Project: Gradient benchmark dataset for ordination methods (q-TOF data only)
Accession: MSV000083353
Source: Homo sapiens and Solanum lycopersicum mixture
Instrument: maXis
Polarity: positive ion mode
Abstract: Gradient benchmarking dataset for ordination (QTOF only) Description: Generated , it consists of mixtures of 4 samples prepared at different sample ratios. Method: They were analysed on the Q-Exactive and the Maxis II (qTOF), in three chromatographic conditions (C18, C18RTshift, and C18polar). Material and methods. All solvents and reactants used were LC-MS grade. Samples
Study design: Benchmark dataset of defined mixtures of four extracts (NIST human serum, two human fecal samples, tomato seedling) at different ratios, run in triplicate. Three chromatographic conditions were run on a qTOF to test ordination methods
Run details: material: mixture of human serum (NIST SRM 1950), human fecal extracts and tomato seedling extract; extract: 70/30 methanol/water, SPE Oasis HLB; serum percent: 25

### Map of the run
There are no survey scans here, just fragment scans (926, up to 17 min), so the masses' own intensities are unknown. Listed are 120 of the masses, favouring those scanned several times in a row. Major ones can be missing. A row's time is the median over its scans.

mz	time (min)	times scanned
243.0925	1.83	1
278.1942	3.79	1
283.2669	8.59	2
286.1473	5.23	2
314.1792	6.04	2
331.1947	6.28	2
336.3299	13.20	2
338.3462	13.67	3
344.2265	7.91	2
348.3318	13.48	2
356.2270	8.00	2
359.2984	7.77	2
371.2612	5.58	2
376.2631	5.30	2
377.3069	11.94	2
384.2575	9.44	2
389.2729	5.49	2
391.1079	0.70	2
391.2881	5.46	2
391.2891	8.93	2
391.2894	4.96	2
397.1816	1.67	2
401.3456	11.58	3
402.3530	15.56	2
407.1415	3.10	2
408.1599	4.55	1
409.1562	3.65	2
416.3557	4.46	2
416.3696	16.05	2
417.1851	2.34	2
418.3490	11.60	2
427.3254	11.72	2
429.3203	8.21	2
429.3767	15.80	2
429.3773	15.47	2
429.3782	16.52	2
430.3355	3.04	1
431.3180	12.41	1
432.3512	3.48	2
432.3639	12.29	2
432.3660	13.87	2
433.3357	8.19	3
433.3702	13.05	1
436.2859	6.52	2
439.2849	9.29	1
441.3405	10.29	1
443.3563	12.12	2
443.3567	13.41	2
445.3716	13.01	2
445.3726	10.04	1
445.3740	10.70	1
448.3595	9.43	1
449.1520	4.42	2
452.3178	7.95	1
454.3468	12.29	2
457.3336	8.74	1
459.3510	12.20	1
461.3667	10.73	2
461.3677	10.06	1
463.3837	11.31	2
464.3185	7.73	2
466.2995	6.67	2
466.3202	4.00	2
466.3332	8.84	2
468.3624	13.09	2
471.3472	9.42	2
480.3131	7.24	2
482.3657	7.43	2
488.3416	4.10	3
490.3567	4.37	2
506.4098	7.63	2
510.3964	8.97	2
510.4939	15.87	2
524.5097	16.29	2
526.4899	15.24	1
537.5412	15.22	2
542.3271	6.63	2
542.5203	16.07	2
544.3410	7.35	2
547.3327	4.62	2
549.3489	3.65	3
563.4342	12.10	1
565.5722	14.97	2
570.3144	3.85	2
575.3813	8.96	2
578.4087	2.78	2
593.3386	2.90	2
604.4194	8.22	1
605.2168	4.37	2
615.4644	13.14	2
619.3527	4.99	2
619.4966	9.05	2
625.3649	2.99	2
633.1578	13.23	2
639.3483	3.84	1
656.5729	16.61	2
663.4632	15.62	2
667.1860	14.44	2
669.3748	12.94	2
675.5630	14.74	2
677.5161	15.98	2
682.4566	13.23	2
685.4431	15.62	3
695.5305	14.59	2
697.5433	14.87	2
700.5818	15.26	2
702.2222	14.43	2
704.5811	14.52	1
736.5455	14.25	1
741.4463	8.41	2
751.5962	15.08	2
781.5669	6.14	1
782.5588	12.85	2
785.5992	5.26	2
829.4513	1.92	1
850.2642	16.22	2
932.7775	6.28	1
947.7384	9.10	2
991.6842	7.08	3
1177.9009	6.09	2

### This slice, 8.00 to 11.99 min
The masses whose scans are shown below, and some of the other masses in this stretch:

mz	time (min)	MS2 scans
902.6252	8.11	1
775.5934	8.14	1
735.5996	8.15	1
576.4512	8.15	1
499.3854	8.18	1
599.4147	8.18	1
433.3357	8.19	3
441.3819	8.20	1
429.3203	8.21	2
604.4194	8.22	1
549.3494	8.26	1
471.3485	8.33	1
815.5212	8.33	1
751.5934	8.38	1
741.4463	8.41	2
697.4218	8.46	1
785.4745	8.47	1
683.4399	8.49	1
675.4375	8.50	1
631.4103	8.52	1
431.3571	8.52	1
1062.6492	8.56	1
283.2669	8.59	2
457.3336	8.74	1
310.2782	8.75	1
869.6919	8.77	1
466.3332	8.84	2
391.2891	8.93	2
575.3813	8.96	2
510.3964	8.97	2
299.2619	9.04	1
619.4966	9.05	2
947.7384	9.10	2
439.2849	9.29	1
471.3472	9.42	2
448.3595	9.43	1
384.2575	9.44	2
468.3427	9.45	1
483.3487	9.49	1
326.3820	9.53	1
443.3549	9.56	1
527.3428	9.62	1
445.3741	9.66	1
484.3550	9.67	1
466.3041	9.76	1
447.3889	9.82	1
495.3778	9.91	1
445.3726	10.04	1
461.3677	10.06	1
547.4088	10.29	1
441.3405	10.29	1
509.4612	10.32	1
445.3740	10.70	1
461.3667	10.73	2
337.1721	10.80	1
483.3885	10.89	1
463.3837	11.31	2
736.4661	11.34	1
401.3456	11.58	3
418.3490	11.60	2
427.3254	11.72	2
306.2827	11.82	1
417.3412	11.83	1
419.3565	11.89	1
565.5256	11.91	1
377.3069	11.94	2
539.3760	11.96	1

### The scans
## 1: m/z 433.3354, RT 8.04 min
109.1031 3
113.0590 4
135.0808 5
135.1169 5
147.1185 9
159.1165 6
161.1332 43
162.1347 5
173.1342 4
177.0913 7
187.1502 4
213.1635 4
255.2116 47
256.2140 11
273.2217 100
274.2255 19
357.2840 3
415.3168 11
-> C27H45O4+; most likely C27H44O4 as [M+H]+. No structure assigned. A better scan would help confirm this. Confidence 0.91.
Peak formulas, by exact mass: 135.0808 C9H11O+; 135.1169 C10H15+; 159.1165 C12H15+; 161.1332 C12H17+; 177.0913 C11H13O2+; 255.2116 C19H27+; 273.2217 C19H29O+
Chance of each structure for C27H44O4 [M+H]+: Gitogenin, CC1CCC2(OC1)OC1CC3C4CCC5CC(O)C(O)CC5(C)C4CCC3(C)C1C2C, p=12%; 5beta-spirostan-1beta,3alpha-diol, CC1CCC2(OC1)OC1CC3C4CCC5CC(O)CC(O)C5(C)C4CCC3(C)C1C2C, p=9%; Rockogenin, CC1CCC2(OC1)OC1CC3C4CCC5CC(O)CCC5(C)C4CC(O)C3(C)C1C2C, p=5%; Digalogenin, CC1CCC2(OC1)OC1C(O)C3C4CCC5CC(O)CCC5(C)C4CCC3(C)C1C2C, p=5%; Chlorogenin, CC1CCC2(OC1)OC1CC3C4CC(O)C5CC(O)CCC5(C)C4CCC3(C)C1C2C, p=4%; none of these, p=65%

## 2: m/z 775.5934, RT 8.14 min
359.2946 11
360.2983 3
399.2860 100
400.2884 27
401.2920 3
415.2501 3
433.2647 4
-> Ion formula C48H80NaO6+; adduct and structure open. Another ion of the same compound would help confirm this.

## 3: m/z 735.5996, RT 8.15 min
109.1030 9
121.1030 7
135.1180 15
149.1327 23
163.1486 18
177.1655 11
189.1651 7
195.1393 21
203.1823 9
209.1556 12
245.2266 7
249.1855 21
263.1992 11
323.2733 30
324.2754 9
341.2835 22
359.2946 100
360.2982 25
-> [M+H]+ of C48H78O5; a weak lead is CC(CCC(=O)OC1CCC2(C)C(CCC3C2CCC2(C)C(C(C)CCC(=O)O)CCC32)C1)C1CCC2C3CCC4CC(O)CCC4(C)C3CCC12C or something close to it. Confidence 0.51.
Peak formulas, by exact mass: 135.1180 C10H15+; 149.1327 C11H17+; 163.1486 C12H19+; 177.1655 C13H21+; 189.1651 C14H21+; 195.1393 C12H19O2+; 245.2266 C18H29+; 249.1855 C16H25O2+; 323.2733 C24H35+; 359.2946 C24H39O2+
Chance of each structure for C48H78O5 [M+H]+: CC(CCC(=O)OC1CCC2(C)C(CCC3C2CCC2(C)C(C(C)CCC(=O)O)CCC32)C1)C1CCC2C3CCC4CC(O)CCC4(C)C3CCC12C, p=25%; CC(CCC(=O)OC(=O)CCC(C)C1CCC2C3CCC4CC(O)CCC4(C)C3CCC12C)C1CCC2C3CCC4CC(O)CCC4(C)C3CCC12C, p=4%; none of these, p=71%

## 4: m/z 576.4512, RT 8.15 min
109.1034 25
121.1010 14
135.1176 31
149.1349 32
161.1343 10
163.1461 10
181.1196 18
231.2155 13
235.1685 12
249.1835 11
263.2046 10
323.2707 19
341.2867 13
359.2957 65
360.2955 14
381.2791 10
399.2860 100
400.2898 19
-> Small ions: 135.1176 C10H15+, 121.1010 C9H13+. Formula: undetermined. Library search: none.

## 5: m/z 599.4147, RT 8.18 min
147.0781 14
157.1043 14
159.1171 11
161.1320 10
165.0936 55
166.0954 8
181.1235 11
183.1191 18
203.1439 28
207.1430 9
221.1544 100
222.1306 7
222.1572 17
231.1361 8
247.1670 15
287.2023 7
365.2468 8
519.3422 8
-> Best ion formula, uncertain: C40H55O4+. The call may need more than this one scan. Confidence 0.57.
Peak formulas, by exact mass: 159.1171 C12H15+; 181.1235 C11H17O2+; 203.1439 C14H19O+; 221.1544 C14H21O2+; 287.2023 C19H27O2+

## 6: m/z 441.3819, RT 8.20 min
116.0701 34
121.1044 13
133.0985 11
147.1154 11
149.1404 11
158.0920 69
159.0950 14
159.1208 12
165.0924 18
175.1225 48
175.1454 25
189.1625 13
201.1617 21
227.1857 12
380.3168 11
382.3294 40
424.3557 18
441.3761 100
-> Small ions: 165.0924 C10H13O2+, 149.1404 C5H17N4O+. Formula: undetermined. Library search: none.

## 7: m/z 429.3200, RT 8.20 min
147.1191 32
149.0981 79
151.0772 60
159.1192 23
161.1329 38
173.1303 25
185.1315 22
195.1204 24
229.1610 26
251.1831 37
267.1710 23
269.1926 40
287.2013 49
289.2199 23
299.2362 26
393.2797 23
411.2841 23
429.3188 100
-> Small ions: 161.1329 C12H17+. Formula: undetermined. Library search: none.

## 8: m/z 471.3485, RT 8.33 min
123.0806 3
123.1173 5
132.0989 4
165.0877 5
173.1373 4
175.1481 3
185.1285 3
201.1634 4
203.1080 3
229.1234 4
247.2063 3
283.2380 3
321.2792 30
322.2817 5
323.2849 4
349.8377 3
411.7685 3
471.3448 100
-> Best ion formula, uncertain: C28H48NaO4+. Another ion of the same compound would help confirm this. Confidence 0.74.
Peak formulas, by exact mass: 123.0806 C8H11O+; 123.1173 C9H15+; 175.1481 C13H19+; 203.1080 C13H15O2+; 229.1234 C15H17O2+; 247.2063 C17H27O+; 471.3448 precursor

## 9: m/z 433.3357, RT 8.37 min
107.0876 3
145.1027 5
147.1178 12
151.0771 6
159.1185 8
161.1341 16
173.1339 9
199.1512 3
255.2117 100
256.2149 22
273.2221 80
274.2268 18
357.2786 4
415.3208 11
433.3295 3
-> [M+H]+ of C27H44O4; a weak lead is Barbourgenin, CC1C2C(CC3C4CCC5CC(O)CCC5(C)C4CCC32C)OC12CCC(CO)CO2 or something close to it. Confidence 0.50.
Peak formulas, by exact mass: 145.1027 C11H13+; 147.1178 C11H15+; 159.1185 C12H15+; 161.1341 C12H17+; 173.1339 C13H17+; 255.2117 C19H27+; 273.2221 C19H29O+; 415.3208 C27H43O3+ (loss of H2O); 433.3295 precursor

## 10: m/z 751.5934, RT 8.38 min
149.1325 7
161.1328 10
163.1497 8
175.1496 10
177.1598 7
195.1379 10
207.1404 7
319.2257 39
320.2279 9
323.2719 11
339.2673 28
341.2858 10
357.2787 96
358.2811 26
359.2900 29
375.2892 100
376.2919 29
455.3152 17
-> C48H79O6+; most likely C48H78O6 as [M+H]+. No structure assigned. A better scan would help confirm this. Confidence 0.77.
Peak formulas, by exact mass: 149.1325 C11H17+; 161.1328 C12H17+; 163.1497 C12H19+; 175.1496 C13H19+; 195.1379 C12H19O2+; 341.2858 C24H37O+; 357.2787 C24H37O2+; 375.2892 C24H39O3+
Chance of each structure for C48H78O6 [M+H]+: CC(CCC(=O)O)C1CCC2C3CCC4CC(OC(=O)CCC(C)C5CCC6C7CC(O)C8CC(O)CCC8(C)C7CCC56C)CCC4(C)C3CCC12C, p=9%; CC(CCC(=O)OC1CCC2(C)C(CCC3C2CC(O)C2(C)C(C(C)CCC(=O)O)CCC32)C1)C1CCC2C3CCC4CC(O)CCC4(C)C3CCC12C, p=6%; CC(CCC(=O)O)C1CCC2C3CCC4CC(OC(=O)CCC(C)C5CCC6C7CCC8CC(O)CCC8(C)C7CC(O)C56C)CCC4(C)C3CCC12C, p=5%; CC(CCC(=O)OC1CCC2(C)C(C1)CC(O)C1C2CCC2(C)C(C(C)CCC(=O)O)CCC12)C1CCC2C3CCC4CC(O)CCC4(C)C3CCC12C (in silico), p=5%; CC(CCC(=O)O)C1CCC2C3CCC4CC(OC(=O)CCC(C)C5CCC6C7C(O)CC8CC(O)CCC8(C)C7CCC56C)CCC4(C)C3CCC12C, p=4%; none of these, p=71%

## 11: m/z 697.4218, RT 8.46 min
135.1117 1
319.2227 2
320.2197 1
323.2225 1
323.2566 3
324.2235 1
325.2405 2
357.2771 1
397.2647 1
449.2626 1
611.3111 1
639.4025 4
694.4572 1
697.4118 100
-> Best ion formula, uncertain: C35H62NaO12+. Another ion of the same compound would help confirm this.

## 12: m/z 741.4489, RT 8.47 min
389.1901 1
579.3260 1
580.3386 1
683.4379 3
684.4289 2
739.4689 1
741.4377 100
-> Best ion formula, uncertain: C37H66NaO13+. Another ion of the same compound would help confirm this.

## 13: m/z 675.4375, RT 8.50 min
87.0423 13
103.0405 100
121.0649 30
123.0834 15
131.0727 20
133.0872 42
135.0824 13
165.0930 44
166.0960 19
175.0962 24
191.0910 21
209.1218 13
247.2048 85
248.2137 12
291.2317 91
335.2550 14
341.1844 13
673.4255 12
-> Best ion formula, uncertain: C35H63O12+. Another ion of the same compound would help confirm this.

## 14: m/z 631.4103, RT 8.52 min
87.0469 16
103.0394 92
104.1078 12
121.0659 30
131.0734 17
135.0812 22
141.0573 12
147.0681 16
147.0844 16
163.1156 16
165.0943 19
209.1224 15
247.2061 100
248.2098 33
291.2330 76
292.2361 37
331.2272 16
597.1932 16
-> Ion formula C33H59O11+; adduct and structure open. Confidence 0.96.
Peak formulas, by exact mass: 103.0394 C4H7O3+; 121.0659 C8H9O+; 135.0812 C9H11O+; 247.2061 C17H27O+; 291.2330 C19H31O2+; 331.2272 C21H31O3+

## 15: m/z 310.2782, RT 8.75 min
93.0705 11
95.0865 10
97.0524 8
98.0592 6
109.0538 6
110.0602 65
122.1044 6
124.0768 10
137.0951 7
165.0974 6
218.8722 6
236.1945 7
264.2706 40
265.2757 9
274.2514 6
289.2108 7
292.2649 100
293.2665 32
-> Ion formula C19H36NO2+; adduct and structure open. Confidence 1.00.
Peak formulas, by exact mass: 93.0705 C7H9+; 95.0865 C7H11+; 110.0602 C6H8NO+; 124.0768 C7H10NO+; 264.2706 C18H34N+ (loss of CH2O2); 292.2649 C19H34NO+ (loss of H2O)

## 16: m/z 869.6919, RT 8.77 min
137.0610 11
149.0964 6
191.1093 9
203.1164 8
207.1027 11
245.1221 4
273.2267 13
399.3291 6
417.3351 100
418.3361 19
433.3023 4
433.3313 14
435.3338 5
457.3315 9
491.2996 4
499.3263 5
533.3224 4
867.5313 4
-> Best ion formula, uncertain: C54H93O8+. Another ion of the same compound would help confirm this.

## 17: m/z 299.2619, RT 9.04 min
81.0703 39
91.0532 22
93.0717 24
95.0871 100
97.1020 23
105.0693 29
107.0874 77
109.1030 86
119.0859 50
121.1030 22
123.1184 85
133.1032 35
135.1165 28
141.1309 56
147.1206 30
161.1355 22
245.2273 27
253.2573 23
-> Small ions: 97.1020 C7H13+, 81.0703 C6H9+. Formula: undetermined. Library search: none.

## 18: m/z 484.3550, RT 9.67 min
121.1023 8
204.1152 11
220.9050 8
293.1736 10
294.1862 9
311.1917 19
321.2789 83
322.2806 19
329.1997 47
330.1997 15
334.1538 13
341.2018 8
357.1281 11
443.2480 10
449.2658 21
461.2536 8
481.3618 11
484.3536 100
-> Small ions: 121.1023 C9H13+. Formula: undetermined. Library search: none.

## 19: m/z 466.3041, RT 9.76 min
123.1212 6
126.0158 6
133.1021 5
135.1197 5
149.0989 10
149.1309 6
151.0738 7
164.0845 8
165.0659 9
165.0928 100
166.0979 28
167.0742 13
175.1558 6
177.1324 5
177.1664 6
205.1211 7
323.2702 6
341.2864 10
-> Best ion formula, uncertain: C26H44NO4S+. A better scan would help confirm this.

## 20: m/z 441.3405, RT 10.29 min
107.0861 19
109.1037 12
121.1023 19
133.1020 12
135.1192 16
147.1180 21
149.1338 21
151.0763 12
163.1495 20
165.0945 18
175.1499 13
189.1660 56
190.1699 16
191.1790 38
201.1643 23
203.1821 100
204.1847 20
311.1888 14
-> Small ions: 163.1495 C12H19+, 149.1338 C11H17+, 147.1180 C11H15+, 133.1020 C10H13+, 121.1023 C9H13+, 107.0861 C8H11+. Formula: undetermined. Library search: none.

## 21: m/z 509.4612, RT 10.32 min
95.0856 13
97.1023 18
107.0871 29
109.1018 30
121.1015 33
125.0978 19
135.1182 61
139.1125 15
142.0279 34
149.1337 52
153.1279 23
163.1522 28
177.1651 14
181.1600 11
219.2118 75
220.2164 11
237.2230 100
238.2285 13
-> Ion formula C32H61O4+; adduct and structure open. Confidence 1.00.
Peak formulas, by exact mass: 95.0856 C7H11+; 97.1023 C7H13+; 109.1018 C8H13+; 121.1015 C9H13+; 135.1182 C10H15+; 139.1125 C9H15O+; 149.1337 C11H17+; 153.1279 C10H17O+; 177.1651 C13H21+; 181.1600 C12H21O+; 219.2118 C16H27+; 237.2230 C16H29O+

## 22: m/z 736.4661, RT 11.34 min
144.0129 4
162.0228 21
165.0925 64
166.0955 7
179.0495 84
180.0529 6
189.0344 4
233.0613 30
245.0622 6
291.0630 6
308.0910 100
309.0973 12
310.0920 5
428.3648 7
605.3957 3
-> C39H66N3O8S+; most likely C39H65N3O8S as [M+H]+. No structure assigned. Confidence 0.90.
Peak formulas, by exact mass: 144.0129 C5H6NO2S+; 162.0228 C5H8NO3S+; 165.0925 C10H13O2+; 233.0613 C16H9O2+; 291.0630 C13H11N2O6+; 308.0910 C10H18N3O6S+; 428.3648 C27H46N3O+

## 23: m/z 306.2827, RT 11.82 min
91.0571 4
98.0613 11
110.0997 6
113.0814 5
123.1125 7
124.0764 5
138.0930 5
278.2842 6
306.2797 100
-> Best ion formula, uncertain: C20H36NO+. A better scan would help confirm this.

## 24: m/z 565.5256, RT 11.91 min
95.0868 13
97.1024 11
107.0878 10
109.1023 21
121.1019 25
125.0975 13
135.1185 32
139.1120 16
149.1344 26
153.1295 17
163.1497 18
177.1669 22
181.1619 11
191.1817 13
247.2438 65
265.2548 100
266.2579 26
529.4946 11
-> Small ions: 121.1019 C9H13+, 109.1023 C8H13+. Formula: undetermined. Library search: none.

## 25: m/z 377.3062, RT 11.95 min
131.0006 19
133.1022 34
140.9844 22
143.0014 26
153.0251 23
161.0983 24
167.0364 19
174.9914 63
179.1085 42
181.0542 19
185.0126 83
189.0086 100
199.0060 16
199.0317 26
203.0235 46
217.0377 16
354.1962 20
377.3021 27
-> Small ions: 133.1022 C10H13+. Formula: undetermined. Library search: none.

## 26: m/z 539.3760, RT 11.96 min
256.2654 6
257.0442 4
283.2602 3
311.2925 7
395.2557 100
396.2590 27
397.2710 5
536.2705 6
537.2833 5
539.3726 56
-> C32H52NaO5+; most likely C32H52O5 as [M+Na]+. No structure assigned. Confidence 0.75.
Peak formulas, by exact mass: 395.2557 C24H36NaO3+; 539.3726 precursor
Chance of each structure for C32H52O5 [M+Na]+: CCCCCCCC(=O)OC1CCC2(C)C(CCC3C2CC(=O)C2(C)C(C(C)CCC(=O)O)CCC32)C1 (in silico), p=15%; none of these, p=85%

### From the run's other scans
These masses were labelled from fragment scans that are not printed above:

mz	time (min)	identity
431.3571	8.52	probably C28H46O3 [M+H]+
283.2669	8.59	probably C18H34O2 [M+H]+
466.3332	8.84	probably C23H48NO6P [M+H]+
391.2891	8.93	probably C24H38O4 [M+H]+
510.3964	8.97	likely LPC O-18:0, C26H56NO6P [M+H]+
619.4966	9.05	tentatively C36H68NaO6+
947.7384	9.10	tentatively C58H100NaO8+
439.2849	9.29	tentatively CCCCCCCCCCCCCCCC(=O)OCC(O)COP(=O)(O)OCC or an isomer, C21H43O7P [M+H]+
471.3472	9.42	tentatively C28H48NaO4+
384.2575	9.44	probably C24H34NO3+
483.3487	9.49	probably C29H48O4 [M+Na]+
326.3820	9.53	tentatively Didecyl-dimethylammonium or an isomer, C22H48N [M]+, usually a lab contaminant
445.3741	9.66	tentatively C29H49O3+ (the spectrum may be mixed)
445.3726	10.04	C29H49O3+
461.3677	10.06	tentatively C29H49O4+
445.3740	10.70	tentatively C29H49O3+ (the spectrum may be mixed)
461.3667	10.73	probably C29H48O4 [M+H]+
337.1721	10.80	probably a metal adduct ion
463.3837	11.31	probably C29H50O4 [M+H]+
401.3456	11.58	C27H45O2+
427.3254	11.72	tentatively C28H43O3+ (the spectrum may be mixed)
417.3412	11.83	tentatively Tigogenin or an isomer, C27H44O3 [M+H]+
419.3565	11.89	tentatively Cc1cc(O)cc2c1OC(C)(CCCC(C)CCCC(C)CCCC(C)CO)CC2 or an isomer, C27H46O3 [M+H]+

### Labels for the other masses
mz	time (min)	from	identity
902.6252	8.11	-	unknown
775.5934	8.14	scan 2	probably C48H80NaO6+
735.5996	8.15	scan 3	tentatively CC(CCC(=O)OC1CCC2(C)C(CCC3C2CCC2(C)C(C(C)CCC(=O)O)CCC32)C1)C1CCC2C3CCC4CC(O)CCC4(C)C3CCC12C or an isomer, C48H78O5 [M+H]+
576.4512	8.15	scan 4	unknown
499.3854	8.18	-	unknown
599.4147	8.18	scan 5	tentatively C40H55O4+
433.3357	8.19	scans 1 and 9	tentatively Barbourgenin or an isomer, C27H44O4 [M+H]+
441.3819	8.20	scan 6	unknown
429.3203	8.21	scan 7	unknown
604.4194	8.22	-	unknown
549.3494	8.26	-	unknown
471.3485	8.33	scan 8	tentatively C28H48NaO4+
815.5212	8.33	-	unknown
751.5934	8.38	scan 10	probably C48H78O6 [M+H]+
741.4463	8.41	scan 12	tentatively C37H66NaO13+
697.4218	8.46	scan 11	tentatively C35H62NaO12+
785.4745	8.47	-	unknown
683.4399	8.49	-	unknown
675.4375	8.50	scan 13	tentatively C35H63O12+
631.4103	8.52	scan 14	C33H59O11+
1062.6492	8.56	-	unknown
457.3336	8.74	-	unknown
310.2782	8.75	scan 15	C19H36NO2+
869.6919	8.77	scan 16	tentatively C54H93O8+
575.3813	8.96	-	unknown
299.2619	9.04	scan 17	unknown
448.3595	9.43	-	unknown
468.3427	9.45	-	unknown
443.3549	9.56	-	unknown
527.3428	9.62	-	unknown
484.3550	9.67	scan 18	unknown
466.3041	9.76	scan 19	tentatively C26H44NO4S+
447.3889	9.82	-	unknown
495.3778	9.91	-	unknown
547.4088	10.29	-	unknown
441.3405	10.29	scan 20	unknown
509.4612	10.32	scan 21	C32H61O4+
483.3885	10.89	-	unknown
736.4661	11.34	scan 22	probably C39H65N3O8S [M+H]+
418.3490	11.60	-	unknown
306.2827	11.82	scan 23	tentatively C20H36NO+
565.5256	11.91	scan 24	unknown
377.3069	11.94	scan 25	unknown
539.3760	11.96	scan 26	probably C32H52O5 [M+Na]+